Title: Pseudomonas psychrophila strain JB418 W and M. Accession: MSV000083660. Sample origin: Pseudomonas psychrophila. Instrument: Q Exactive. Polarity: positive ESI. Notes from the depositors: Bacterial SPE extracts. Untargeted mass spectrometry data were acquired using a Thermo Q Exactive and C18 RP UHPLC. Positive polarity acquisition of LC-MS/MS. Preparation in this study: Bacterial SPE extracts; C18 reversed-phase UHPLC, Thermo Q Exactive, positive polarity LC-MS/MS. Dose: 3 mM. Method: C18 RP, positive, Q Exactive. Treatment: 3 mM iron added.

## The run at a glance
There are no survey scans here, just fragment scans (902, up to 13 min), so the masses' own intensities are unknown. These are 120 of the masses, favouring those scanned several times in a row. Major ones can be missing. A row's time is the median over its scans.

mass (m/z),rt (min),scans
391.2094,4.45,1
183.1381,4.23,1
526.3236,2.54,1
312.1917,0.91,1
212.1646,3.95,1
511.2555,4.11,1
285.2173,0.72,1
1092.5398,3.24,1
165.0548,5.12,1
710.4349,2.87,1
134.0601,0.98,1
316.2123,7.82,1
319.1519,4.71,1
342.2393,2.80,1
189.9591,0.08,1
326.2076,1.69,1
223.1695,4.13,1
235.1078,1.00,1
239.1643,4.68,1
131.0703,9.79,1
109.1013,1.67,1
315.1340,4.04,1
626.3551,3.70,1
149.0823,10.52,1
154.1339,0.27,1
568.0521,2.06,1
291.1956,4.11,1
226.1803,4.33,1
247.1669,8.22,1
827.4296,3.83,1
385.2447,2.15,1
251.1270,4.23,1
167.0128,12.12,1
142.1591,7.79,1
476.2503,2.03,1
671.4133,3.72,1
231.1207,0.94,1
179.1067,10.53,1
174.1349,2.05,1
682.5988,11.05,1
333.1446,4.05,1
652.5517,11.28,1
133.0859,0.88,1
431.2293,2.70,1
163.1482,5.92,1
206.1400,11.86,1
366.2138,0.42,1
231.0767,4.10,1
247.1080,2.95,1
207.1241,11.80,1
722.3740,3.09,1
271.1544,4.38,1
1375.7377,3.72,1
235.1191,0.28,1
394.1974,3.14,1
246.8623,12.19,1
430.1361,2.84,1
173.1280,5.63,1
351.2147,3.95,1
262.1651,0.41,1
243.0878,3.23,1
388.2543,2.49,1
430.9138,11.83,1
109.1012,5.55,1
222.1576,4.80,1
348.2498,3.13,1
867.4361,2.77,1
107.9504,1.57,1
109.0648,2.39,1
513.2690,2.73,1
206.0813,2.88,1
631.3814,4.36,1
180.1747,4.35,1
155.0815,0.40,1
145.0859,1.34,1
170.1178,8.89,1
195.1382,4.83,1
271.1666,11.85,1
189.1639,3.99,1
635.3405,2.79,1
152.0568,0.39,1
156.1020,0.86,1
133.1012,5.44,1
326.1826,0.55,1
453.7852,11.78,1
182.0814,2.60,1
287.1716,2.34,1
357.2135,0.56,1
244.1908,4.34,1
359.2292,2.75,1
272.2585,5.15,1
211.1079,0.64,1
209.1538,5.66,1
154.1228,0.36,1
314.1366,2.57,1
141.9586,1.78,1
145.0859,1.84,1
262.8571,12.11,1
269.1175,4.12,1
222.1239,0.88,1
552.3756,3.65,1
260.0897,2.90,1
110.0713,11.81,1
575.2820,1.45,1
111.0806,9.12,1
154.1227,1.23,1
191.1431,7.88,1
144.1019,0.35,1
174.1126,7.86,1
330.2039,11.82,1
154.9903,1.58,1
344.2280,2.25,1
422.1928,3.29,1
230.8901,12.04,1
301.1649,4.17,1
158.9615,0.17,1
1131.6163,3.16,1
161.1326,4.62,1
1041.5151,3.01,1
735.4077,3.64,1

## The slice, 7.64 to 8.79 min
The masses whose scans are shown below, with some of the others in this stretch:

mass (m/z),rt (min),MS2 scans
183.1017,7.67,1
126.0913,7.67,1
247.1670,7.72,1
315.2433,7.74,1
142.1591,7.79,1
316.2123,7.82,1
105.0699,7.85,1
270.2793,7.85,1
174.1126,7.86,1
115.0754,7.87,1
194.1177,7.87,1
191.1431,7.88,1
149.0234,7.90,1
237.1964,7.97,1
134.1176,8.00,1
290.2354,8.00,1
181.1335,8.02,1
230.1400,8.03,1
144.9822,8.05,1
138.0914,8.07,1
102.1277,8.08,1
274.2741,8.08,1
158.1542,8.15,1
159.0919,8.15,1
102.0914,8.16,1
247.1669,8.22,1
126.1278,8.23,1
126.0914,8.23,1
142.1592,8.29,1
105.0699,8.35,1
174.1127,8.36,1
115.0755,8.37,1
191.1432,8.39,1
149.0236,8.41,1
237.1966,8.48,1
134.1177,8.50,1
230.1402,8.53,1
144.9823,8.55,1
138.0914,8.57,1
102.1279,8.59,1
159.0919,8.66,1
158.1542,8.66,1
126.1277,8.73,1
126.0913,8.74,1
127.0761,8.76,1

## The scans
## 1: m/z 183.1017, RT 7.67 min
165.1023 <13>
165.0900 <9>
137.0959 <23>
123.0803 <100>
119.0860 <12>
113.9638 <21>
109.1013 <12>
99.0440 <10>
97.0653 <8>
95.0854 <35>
Likely formula C10H14O3 ([M+H]+, ion C10H15O3+). Estimated probability 0.77.
Peak assignments:
  m/z 95.0854 C7H11+ (loss of C3H4O3)
  m/z 97.0653 C6H9O+ (loss of C4H6O2)
  m/z 99.0440 C5H7O2+ (loss of C5H8O)
  m/z 109.1013 C8H13+ (loss of C2H2O3)
  m/z 119.0860 C9H11+ (loss of CH2O2 + H2O)
  m/z 123.0803 C8H11O+ (loss of C2H4O2)
  m/z 137.0959 C9H13O+ (loss of CH2O2)

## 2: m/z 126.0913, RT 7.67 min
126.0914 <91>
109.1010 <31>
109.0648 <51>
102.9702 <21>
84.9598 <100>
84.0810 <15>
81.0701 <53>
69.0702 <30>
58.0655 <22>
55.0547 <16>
Likely formula C7H11NO ([M+H]+, ion C7H12NO+). Estimated probability 0.75.
Peak assignments:
  m/z 55.0547 C4H7+ (loss of C3H5NO)
  m/z 58.0655 C3H8N+ (loss of C4H4O)
  m/z 69.0702 C5H9+ (loss of C2H3NO)
  m/z 81.0701 C6H9+ (loss of CH3NO)
  m/z 84.0810 C5H10N+ (loss of C2H2O)
  m/z 109.0648 C7H9O+ (loss of NH3)
  m/z 126.0914 C7H12NO+ precursor

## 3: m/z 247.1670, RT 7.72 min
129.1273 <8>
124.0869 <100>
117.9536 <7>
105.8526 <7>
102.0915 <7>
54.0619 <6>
Ion formula C12H19N6+; adduct and structure open. A better scan would help confirm this. Estimated probability 0.92.
Peak assignments:
  m/z 124.0869 C6H10N3+

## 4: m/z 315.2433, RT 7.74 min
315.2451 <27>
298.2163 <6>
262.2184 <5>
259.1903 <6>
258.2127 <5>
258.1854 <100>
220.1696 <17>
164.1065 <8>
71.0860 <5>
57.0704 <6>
Best ion formula, uncertain: C20H31N2O+. Estimated probability 0.88.
Peak assignments:
  m/z 57.0704 C4H9+
  m/z 71.0860 C5H11+
  m/z 164.1065 C10H14NO+
  m/z 220.1696 C14H22NO+ (loss of C6H9N)
  m/z 258.1854 C17H24NO+ (loss of C3H7N)
  m/z 298.2163 C20H28NO+ (loss of NH3)
  m/z 315.2451 C20H31N2O+ precursor

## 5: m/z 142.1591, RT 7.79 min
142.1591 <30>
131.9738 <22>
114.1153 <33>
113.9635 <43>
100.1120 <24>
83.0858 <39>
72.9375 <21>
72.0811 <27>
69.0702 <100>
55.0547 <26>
Ion formula C9H20N+; adduct and structure open. Estimated probability 1.00.
Peak assignments:
  m/z 55.0547 C4H7+ (loss of C5H13N)
  m/z 69.0702 C5H9+ (loss of C4H11N)
  m/z 72.0811 C4H10N+ (loss of C5H10)
  m/z 83.0858 C6H11+ (loss of C3H9N)
  m/z 100.1120 C6H14N+ (loss of C3H6)
  m/z 142.1591 C9H20N+ precursor

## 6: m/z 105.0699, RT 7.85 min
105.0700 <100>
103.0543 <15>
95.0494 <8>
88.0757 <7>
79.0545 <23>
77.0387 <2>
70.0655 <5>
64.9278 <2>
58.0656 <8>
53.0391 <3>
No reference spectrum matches. No confident formula. By mass alone: 103.0543 C8H7+, 79.0545 C6H7+, 77.0387 C6H5+.

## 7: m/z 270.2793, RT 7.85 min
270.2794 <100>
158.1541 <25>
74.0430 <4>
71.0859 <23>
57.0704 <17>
Likely formula C17H35NO ([M+H]+, ion C17H36NO+). Estimated probability 0.97.
Ranked candidates for C17H35NO [M+H]+:
  N,N-bis(2-ethylhexyl)formamide, CCCCC(CC)CN(C=O)CC(CC)CCCC: 28%
  N,N-dioctylformamide, CCCCCCCCN(C=O)CCCCCCCC: 6%
  N-octylnonanamide, CCCCCCCCNC(=O)CCCCCCCC: 4%
  none of these: 62%
Peak assignments:
  m/z 57.0704 C4H9+
  m/z 71.0859 C5H11+
  m/z 158.1541 C9H20NO+
  m/z 270.2794 C17H36NO+ precursor

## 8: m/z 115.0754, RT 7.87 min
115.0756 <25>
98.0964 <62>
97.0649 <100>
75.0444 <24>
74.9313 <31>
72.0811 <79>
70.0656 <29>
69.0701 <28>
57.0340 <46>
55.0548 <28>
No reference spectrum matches. No confident formula. Losses from the precursor: H2O to 97.0649, CH2O2 to 69.0701, C2H4O2 to 55.0548. By mass alone: 97.0649 C6H9O+, 75.0444 C3H7O2+, 70.0656 C4H8N+, 69.0701 C5H9+.

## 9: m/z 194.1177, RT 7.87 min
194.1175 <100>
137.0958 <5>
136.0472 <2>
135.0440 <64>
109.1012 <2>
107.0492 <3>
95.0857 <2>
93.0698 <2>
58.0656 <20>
Tentatively (4-carboxyphenyl)methyl-trimethylazanium, C[N+](C)(C)Cc1ccc(C(=O)O)cc1 (C11H16NO2, [M]+). Estimated probability 0.55.
Ranked candidates for C11H16NO2 [M]+:
  (4-carboxyphenyl)methyl-trimethylazanium, C[N+](C)(C)Cc1ccc(C(=O)O)cc1: 55%
  (3-carboxyphenyl)methyl-trimethylazanium, C[N+](C)(C)Cc1cccc(C(=O)O)c1: 6%
  none of these: 39%
Peak assignments:
  m/z 58.0656 C3H8N+
  m/z 107.0492 C7H7O+ (loss of C4H9NO)
  m/z 135.0440 C8H7O2+ (loss of C3H9N)
  m/z 137.0958 C9H13O+ (loss of C2H3NO)
  m/z 194.1175 C11H16NO2+ precursor

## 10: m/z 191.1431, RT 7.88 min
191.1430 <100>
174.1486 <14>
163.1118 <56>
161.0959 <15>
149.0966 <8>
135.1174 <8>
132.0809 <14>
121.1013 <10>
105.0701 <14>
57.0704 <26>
Ion formula C13H19O+; adduct and structure open. Estimated probability 0.96.
Peak assignments:
  m/z 57.0704 C4H9+
  m/z 105.0701 C8H9+ (loss of C5H10O)
  m/z 121.1013 C9H13+ (loss of C4H6O)
  m/z 135.1174 C10H15+ (loss of C3H4O)
  m/z 149.0966 C10H13O+ (loss of C3H6)
  m/z 161.0959 C11H13O+ (loss of C2H6)
  m/z 163.1118 C11H15O+ (loss of C2H4)
  m/z 191.1430 C13H19O+ precursor

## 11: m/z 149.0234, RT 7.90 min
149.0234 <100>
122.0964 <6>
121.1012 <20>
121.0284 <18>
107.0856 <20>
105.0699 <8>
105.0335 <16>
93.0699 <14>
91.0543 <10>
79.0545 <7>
Ion formula C8H5O3+; adduct and structure open.

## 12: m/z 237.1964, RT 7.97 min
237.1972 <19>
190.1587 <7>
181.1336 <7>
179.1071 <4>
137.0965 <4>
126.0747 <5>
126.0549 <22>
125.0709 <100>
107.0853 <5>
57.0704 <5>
Likely formula C14H24N2O ([M+H]+, ion C14H25N2O+). Estimated probability 0.80.
Peak assignments:
  m/z 57.0704 C4H9+
  m/z 107.0853 C8H11+
  m/z 125.0709 C6H9N2O+
  m/z 137.0965 C9H13O+
  m/z 181.1336 C10H17N2O+ (loss of C4H8)
  m/z 190.1587 C13H20N+ (loss of CH5NO)
  m/z 237.1972 C14H25N2O+ precursor

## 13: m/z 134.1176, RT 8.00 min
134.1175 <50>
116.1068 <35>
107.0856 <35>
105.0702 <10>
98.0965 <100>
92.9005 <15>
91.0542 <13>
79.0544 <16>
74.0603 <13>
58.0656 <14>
Likely Diisopropanolamine, CC(O)CNCC(C)O (C6H15NO2, [M+H]+). Estimated probability 0.80.
Ranked candidates for C6H15NO2 [M+H]+:
  Diisopropanolamine, CC(O)CNCC(C)O: 80%
  2-(propylamino)propane-1,1-diol, CCCNC(C)C(O)O: 4%
  none of these: 16%
Peak assignments:
  m/z 58.0656 C3H8N+ (loss of C3H8O2)
  m/z 74.0603 C3H8NO+ (loss of C3H8O)
  m/z 98.0965 C6H12N+ (loss of 2 H2O)
  m/z 116.1068 C6H14NO+ (loss of H2O)
  m/z 134.1175 C6H16NO2+ precursor

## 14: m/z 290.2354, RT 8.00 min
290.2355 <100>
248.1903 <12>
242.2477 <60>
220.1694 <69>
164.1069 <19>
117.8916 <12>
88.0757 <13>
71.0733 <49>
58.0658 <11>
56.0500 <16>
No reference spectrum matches. No confident formula. By mass alone: 88.0757 C4H10NO+.

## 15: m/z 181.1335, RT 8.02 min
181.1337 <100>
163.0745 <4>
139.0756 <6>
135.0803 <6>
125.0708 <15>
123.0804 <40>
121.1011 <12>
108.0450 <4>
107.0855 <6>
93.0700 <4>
Ion formula C10H17N2O+; adduct and structure open. Estimated probability 0.98.
Peak assignments:
  m/z 93.0700 C7H9+ (loss of C3H8N2O)
  m/z 107.0855 C8H11+ (loss of C2H6N2O)
  m/z 108.0450 C6H6NO+ (loss of C4H11N)
  m/z 121.1011 C9H13+ (loss of CH4N2O)
  m/z 123.0804 C8H11O+ (loss of C2H6N2)
  m/z 125.0708 C6H9N2O+ (loss of C4H8)
  m/z 135.0803 C9H11O+ (loss of CH6N2)
  m/z 181.1337 C10H17N2O+ precursor

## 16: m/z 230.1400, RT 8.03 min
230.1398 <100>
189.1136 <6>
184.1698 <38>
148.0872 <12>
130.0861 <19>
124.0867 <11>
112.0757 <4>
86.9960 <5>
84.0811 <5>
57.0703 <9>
Ion formula C12H16N5+; adduct and structure open. A better scan would help confirm this.

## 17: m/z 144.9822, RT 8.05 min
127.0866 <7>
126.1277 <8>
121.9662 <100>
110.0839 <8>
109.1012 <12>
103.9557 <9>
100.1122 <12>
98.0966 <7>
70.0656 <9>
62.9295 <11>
Reads as inorganic or metal-containing ion. Estimated probability 0.80.

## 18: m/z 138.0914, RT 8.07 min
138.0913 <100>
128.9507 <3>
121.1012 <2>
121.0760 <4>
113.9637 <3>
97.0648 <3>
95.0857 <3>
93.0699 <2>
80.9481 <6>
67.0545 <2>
Ion formula C8H12NO+; adduct and structure open.

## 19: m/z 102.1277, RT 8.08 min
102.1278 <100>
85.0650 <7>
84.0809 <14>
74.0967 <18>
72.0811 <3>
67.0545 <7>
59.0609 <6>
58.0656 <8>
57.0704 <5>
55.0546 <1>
Tentatively Triethylamine, CCN(CC)CC (C6H15N, [M+H]+). A better scan would help confirm this. Estimated probability 0.55.
Ranked candidates for C6H15N [M+H]+:
  Triethylamine, CCN(CC)CC: 55%
  N,N-dimethylbutylamine, CCCCN(C)C: 3%
  hexylamine, CCCCCCN: 3%
  none of these: 39%
Peak assignments:
  m/z 55.0546 C4H7+
  m/z 57.0704 C4H9+ (loss of C2H7N)
  m/z 58.0656 C3H8N+ (loss of C3H8)
  m/z 72.0811 C4H10N+ (loss of C2H6)
  m/z 74.0967 C4H12N+ (loss of C2H4)
  m/z 102.1278 C6H16N+ precursor

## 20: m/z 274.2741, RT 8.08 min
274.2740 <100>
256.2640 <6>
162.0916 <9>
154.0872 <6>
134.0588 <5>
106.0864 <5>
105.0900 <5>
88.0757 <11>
Tentatively Lauryldiethanolamine, CCCCCCCCCCCCN(CCO)CCO or a related isomer (C16H35NO2, [M+H]+).

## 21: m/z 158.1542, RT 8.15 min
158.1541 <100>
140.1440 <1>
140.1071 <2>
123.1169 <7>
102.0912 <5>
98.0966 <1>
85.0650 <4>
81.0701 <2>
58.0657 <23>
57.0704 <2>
Likely 2,2,6,6-Tetramethyl-4-piperidinol, CC1(C)CC(O)CC(C)(C)N1 (C9H19NO, [M+H]+). Estimated probability 0.76.
Ranked candidates for C9H19NO [M+H]+:
  2,2,6,6-Tetramethyl-4-piperidinol, CC1(C)CC(O)CC(C)(C)N1: 76%
  none of these: 24%
Peak assignments:
  m/z 57.0704 C4H9+
  m/z 58.0657 C3H8N+
  m/z 81.0701 C6H9+
  m/z 85.0650 C5H9O+ (loss of C4H11N)
  m/z 98.0966 C6H12N+ (loss of C3H8O)
  m/z 102.0912 C5H12NO+ (loss of C4H8)
  m/z 123.1169 C9H15+ (loss of H2O + NH3)
  m/z 140.1440 C9H18N+ (loss of H2O)
  m/z 158.1541 C9H20NO+ precursor

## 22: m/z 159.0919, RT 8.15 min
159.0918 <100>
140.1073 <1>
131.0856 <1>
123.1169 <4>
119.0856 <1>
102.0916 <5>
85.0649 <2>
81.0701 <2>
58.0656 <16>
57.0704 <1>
Best ion formula, uncertain: C10H11N2+.

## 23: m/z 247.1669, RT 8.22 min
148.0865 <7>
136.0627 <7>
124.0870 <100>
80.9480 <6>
Best ion formula, uncertain: C12H19N6+. This ion alone may not settle the call. Estimated probability 0.77.
Peak assignments:
  m/z 124.0870 C6H10N3+
  m/z 136.0627 C5H6N5+
  m/z 148.0865 C8H10N3+ (loss of C4H9N3)

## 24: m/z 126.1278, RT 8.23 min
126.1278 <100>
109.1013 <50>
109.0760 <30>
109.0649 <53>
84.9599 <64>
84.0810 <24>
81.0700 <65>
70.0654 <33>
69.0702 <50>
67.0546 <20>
Ion formula C8H16N+; adduct and structure open.

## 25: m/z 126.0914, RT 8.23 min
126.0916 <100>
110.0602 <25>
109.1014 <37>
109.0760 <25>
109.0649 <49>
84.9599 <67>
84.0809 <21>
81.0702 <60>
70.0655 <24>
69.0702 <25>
Likely formula C7H11NO ([M+H]+, ion C7H12NO+). Estimated probability 0.75.
Peak assignments:
  m/z 69.0702 C5H9+ (loss of C2H3NO)
  m/z 70.0655 C4H8N+ (loss of C3H4O)
  m/z 81.0702 C6H9+ (loss of CH3NO)
  m/z 84.0809 C5H10N+ (loss of C2H2O)
  m/z 109.0649 C7H9O+ (loss of NH3)
  m/z 110.0602 C6H8NO+ (loss of CH4)
  m/z 126.0916 C7H12NO+ precursor

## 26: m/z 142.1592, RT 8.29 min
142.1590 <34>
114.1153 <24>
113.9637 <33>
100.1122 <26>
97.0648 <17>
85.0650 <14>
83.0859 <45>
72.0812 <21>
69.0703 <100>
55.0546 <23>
Ion formula C9H20N+; adduct and structure open. Estimated probability 1.00.
Peak assignments:
  m/z 55.0546 C4H7+ (loss of C5H13N)
  m/z 69.0703 C5H9+ (loss of C4H11N)
  m/z 72.0812 C4H10N+ (loss of C5H10)
  m/z 83.0859 C6H11+ (loss of C3H9N)
  m/z 100.1122 C6H14N+ (loss of C3H6)
  m/z 142.1590 C9H20N+ precursor

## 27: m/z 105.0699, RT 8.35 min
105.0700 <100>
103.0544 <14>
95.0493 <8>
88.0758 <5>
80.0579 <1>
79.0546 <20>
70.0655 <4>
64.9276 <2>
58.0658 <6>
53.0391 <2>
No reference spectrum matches. No confident formula. By mass alone: 103.0544 C8H7+, 79.0546 C6H7+.

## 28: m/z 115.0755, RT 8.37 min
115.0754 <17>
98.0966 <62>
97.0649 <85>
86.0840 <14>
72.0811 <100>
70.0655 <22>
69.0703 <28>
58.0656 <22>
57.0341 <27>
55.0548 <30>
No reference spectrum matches. No confident formula. Losses from the precursor: H2O to 97.0649, CH2O2 to 69.0703, C2H4O2 to 55.0548. By mass alone: 97.0649 C6H9O+, 70.0655 C4H8N+, 69.0703 C5H9+.

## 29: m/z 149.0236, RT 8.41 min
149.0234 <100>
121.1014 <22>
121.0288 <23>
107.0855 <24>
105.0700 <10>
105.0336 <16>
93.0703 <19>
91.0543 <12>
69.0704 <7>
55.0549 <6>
Ion formula C8H5O3+; adduct and structure open. A better scan would help confirm this.

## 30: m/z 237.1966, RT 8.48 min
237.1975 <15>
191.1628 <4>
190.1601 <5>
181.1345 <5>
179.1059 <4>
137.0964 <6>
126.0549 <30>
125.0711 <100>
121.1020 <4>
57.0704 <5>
Likely formula C14H24N2O ([M+H]+, ion C14H25N2O+). Estimated probability 0.81.
Peak assignments:
  m/z 57.0704 C4H9+
  m/z 125.0711 C6H9N2O+
  m/z 137.0964 C9H13O+
  m/z 181.1345 C10H17N2O+ (loss of C4H8)
  m/z 190.1601 C13H20N+ (loss of CH5NO)
  m/z 237.1975 C14H25N2O+ precursor

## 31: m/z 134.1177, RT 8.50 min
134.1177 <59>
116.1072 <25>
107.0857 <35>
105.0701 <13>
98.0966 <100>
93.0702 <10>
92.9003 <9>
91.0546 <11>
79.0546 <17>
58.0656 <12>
Likely Diisopropanolamine, CC(O)CNCC(C)O (C6H15NO2, [M+H]+). Estimated probability 0.80.
Ranked candidates for C6H15NO2 [M+H]+:
  Diisopropanolamine, CC(O)CNCC(C)O: 80%
  2-(propylamino)propane-1,1-diol, CCCNC(C)C(O)O: 4%
  none of these: 16%
Peak assignments:
  m/z 58.0656 C3H8N+ (loss of C3H8O2)
  m/z 98.0966 C6H12N+ (loss of 2 H2O)
  m/z 116.1072 C6H14NO+ (loss of H2O)
  m/z 134.1177 C6H16NO2+ precursor

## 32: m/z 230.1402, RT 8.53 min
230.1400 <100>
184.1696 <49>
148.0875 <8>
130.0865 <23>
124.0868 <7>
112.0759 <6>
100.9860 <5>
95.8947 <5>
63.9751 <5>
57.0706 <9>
Best ion formula, uncertain: C12H16N5+. A better scan would help confirm this.

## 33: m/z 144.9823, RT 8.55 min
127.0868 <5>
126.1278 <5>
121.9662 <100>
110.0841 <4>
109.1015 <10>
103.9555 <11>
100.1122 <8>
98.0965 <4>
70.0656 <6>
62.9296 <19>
Reads as inorganic or metal-containing ion. Estimated probability 0.80.

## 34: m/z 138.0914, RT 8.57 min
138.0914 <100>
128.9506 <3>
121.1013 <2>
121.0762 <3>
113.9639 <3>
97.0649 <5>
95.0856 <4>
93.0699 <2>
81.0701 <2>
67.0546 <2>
Ion formula C8H12NO+; adduct and structure open. Estimated probability 0.98.
Peak assignments:
  m/z 67.0546 C5H7+ (loss of C3H5NO)
  m/z 81.0701 C6H9+ (loss of C2H3NO)
  m/z 93.0699 C7H9+ (loss of CH3NO)
  m/z 95.0856 C7H11+ (loss of HNCO)
  m/z 97.0649 C6H9O+ (loss of C2H3N)
  m/z 138.0914 C8H12NO+ precursor

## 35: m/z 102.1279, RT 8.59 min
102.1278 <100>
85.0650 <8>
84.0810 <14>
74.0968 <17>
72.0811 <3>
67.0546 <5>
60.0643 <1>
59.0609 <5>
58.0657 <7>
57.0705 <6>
Tentatively Triethylamine, CCN(CC)CC (C6H15N, [M+H]+). Estimated probability 0.55. Class: Organonitrogen compounds. A better scan would help confirm this.
Ranked candidates for C6H15N [M+H]+:
  Triethylamine, CCN(CC)CC: 55%
  N,N-dimethylbutylamine, CCCCN(C)C: 3%
  hexylamine, CCCCCCN: 3%
  none of these: 39%
Peak assignments:
  m/z 57.0705 C4H9+ (loss of C2H7N)
  m/z 58.0657 C3H8N+ (loss of C3H8)
  m/z 72.0811 C4H10N+ (loss of C2H6)
  m/z 74.0968 C4H12N+ (loss of C2H4)
  m/z 102.1278 C6H16N+ precursor

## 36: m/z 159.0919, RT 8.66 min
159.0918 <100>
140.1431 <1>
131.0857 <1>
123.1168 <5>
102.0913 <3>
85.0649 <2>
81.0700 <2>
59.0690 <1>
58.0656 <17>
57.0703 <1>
Best ion formula, uncertain: C10H11N2+.

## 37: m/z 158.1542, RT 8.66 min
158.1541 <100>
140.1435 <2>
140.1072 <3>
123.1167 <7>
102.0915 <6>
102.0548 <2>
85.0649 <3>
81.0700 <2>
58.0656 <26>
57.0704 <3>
Likely 2,2,6,6-Tetramethyl-4-piperidinol, CC1(C)CC(O)CC(C)(C)N1 (C9H19NO, [M+H]+). Estimated probability 0.75.
Ranked candidates for C9H19NO [M+H]+:
  2,2,6,6-Tetramethyl-4-piperidinol, CC1(C)CC(O)CC(C)(C)N1: 75%
  none of these: 25%
Peak assignments:
  m/z 57.0704 C4H9+
  m/z 58.0656 C3H8N+
  m/z 81.0700 C6H9+
  m/z 85.0649 C5H9O+ (loss of C4H11N)
  m/z 102.0915 C5H12NO+ (loss of C4H8)
  m/z 123.1167 C9H15+ (loss of H2O + NH3)
  m/z 140.1435 C9H18N+ (loss of H2O)
  m/z 158.1541 C9H20NO+ precursor

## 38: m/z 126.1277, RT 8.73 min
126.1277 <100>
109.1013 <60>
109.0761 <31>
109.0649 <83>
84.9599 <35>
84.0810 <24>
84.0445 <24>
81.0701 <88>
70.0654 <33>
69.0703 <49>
Ion formula C8H16N+; adduct and structure open.

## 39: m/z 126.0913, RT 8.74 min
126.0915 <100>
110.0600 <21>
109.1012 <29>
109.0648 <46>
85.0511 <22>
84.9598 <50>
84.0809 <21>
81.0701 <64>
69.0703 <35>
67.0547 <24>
Likely formula C7H11NO ([M+H]+, ion C7H12NO+). Estimated probability 0.75.
Peak assignments:
  m/z 67.0547 C5H7+ (loss of C2H5NO)
  m/z 69.0703 C5H9+ (loss of C2H3NO)
  m/z 81.0701 C6H9+ (loss of CH3NO)
  m/z 84.0809 C5H10N+ (loss of C2H2O)
  m/z 109.0648 C7H9O+ (loss of NH3)
  m/z 110.0600 C6H8NO+ (loss of CH4)
  m/z 126.0915 C7H12NO+ precursor

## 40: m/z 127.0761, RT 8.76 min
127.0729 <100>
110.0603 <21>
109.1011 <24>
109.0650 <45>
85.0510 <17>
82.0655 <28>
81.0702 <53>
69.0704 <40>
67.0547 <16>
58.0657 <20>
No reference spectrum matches. No confident formula. Losses from the precursor: H2O to 109.0650, CH2O2 to 81.0702, C2H4O2 to 67.0547. By mass alone: 109.0650 C7H9O+, 82.0655 C5H8N+, 81.0702 C6H9+, 69.0704 C5H9+, 67.0547 C5H7+.

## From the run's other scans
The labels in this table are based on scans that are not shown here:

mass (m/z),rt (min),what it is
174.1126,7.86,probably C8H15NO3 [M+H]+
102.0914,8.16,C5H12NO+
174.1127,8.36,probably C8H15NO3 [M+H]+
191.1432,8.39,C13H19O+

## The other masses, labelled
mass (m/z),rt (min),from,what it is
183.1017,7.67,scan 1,probably C10H14O3 [M+H]+
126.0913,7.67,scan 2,probably C7H11NO [M+H]+
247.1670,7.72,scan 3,probably C12H19N6+
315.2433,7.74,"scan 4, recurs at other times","tentatively C20H31N2O+ (perhaps background, or a peak's tail)"
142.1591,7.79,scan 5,C9H20N+
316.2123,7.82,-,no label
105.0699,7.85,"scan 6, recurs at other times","no label (perhaps background, or a peak's tail)"
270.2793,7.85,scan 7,probably C17H35NO [M+H]+
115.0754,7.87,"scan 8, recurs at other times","no label (perhaps background, or a peak's tail)"
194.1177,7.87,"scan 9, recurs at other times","tentatively (4-carboxyphenyl)methyl-trimethylazanium, C11H16NO2 [M]+, usually a lab contaminant (perhaps background, or a peak's tail)"
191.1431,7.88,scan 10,C13H19O+
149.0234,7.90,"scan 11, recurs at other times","probably C8H5O3+ (perhaps background, or a peak's tail)"
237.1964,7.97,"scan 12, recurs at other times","probably C14H24N2O [M+H]+ (perhaps background, or a peak's tail)"
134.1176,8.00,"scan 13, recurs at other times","likely Diisopropanolamine, C6H15NO2 [M+H]+, usually a lab contaminant (perhaps background, or a peak's tail)"
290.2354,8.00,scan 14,no label
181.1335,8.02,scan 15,C10H17N2O+
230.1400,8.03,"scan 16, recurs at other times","probably C12H16N5+ (perhaps background, or a peak's tail)"
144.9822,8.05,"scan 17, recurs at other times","probably an inorganic or metal-containing ion (perhaps background, or a peak's tail)"
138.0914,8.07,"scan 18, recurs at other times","probably C8H12NO+ (perhaps background, or a peak's tail)"
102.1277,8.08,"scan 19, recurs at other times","tentatively Triethylamine, C6H15N [M+H]+, usually a lab contaminant (perhaps background, or a peak's tail)"
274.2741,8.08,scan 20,"tentatively Lauryldiethanolamine or an isomer, C16H35NO2 [M+H]+, usually a lab contaminant"
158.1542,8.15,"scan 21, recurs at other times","likely 2,2,6,6-Tetramethyl-4-piperidinol, C9H19NO [M+H]+, usually a lab contaminant (perhaps background, or a peak's tail)"
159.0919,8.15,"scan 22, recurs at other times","tentatively C10H11N2+ (perhaps background, or a peak's tail)"
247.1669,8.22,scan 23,tentatively C12H19N6+
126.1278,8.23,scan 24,probably C8H16N+
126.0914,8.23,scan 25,probably C7H11NO [M+H]+
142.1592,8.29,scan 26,C9H20N+
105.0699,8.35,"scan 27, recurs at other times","no label (perhaps background, or a peak's tail)"
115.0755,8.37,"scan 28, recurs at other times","no label (perhaps background, or a peak's tail)"
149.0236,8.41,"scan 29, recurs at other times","probably C8H5O3+ (perhaps background, or a peak's tail)"
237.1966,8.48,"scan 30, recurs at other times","probably C14H24N2O [M+H]+ (perhaps background, or a peak's tail)"
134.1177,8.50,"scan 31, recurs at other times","likely Diisopropanolamine, C6H15NO2 [M+H]+, usually a lab contaminant (perhaps background, or a peak's tail)"
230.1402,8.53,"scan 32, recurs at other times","tentatively C12H16N5+ (perhaps background, or a peak's tail)"
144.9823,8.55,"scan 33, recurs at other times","probably an inorganic or metal-containing ion (perhaps background, or a peak's tail)"
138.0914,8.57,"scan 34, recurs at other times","C8H12NO+ (perhaps background, or a peak's tail)"
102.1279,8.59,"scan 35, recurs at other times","tentatively Triethylamine, C6H15N [M+H]+, usually a lab contaminant (perhaps background, or a peak's tail)"
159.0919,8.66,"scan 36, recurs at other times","tentatively C10H11N2+ (perhaps background, or a peak's tail)"
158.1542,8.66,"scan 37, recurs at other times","likely 2,2,6,6-Tetramethyl-4-piperidinol, C9H19NO [M+H]+, usually a lab contaminant (perhaps background, or a peak's tail)"
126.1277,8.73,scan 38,probably C8H16N+
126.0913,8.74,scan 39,probably C7H11NO [M+H]+
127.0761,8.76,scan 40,no label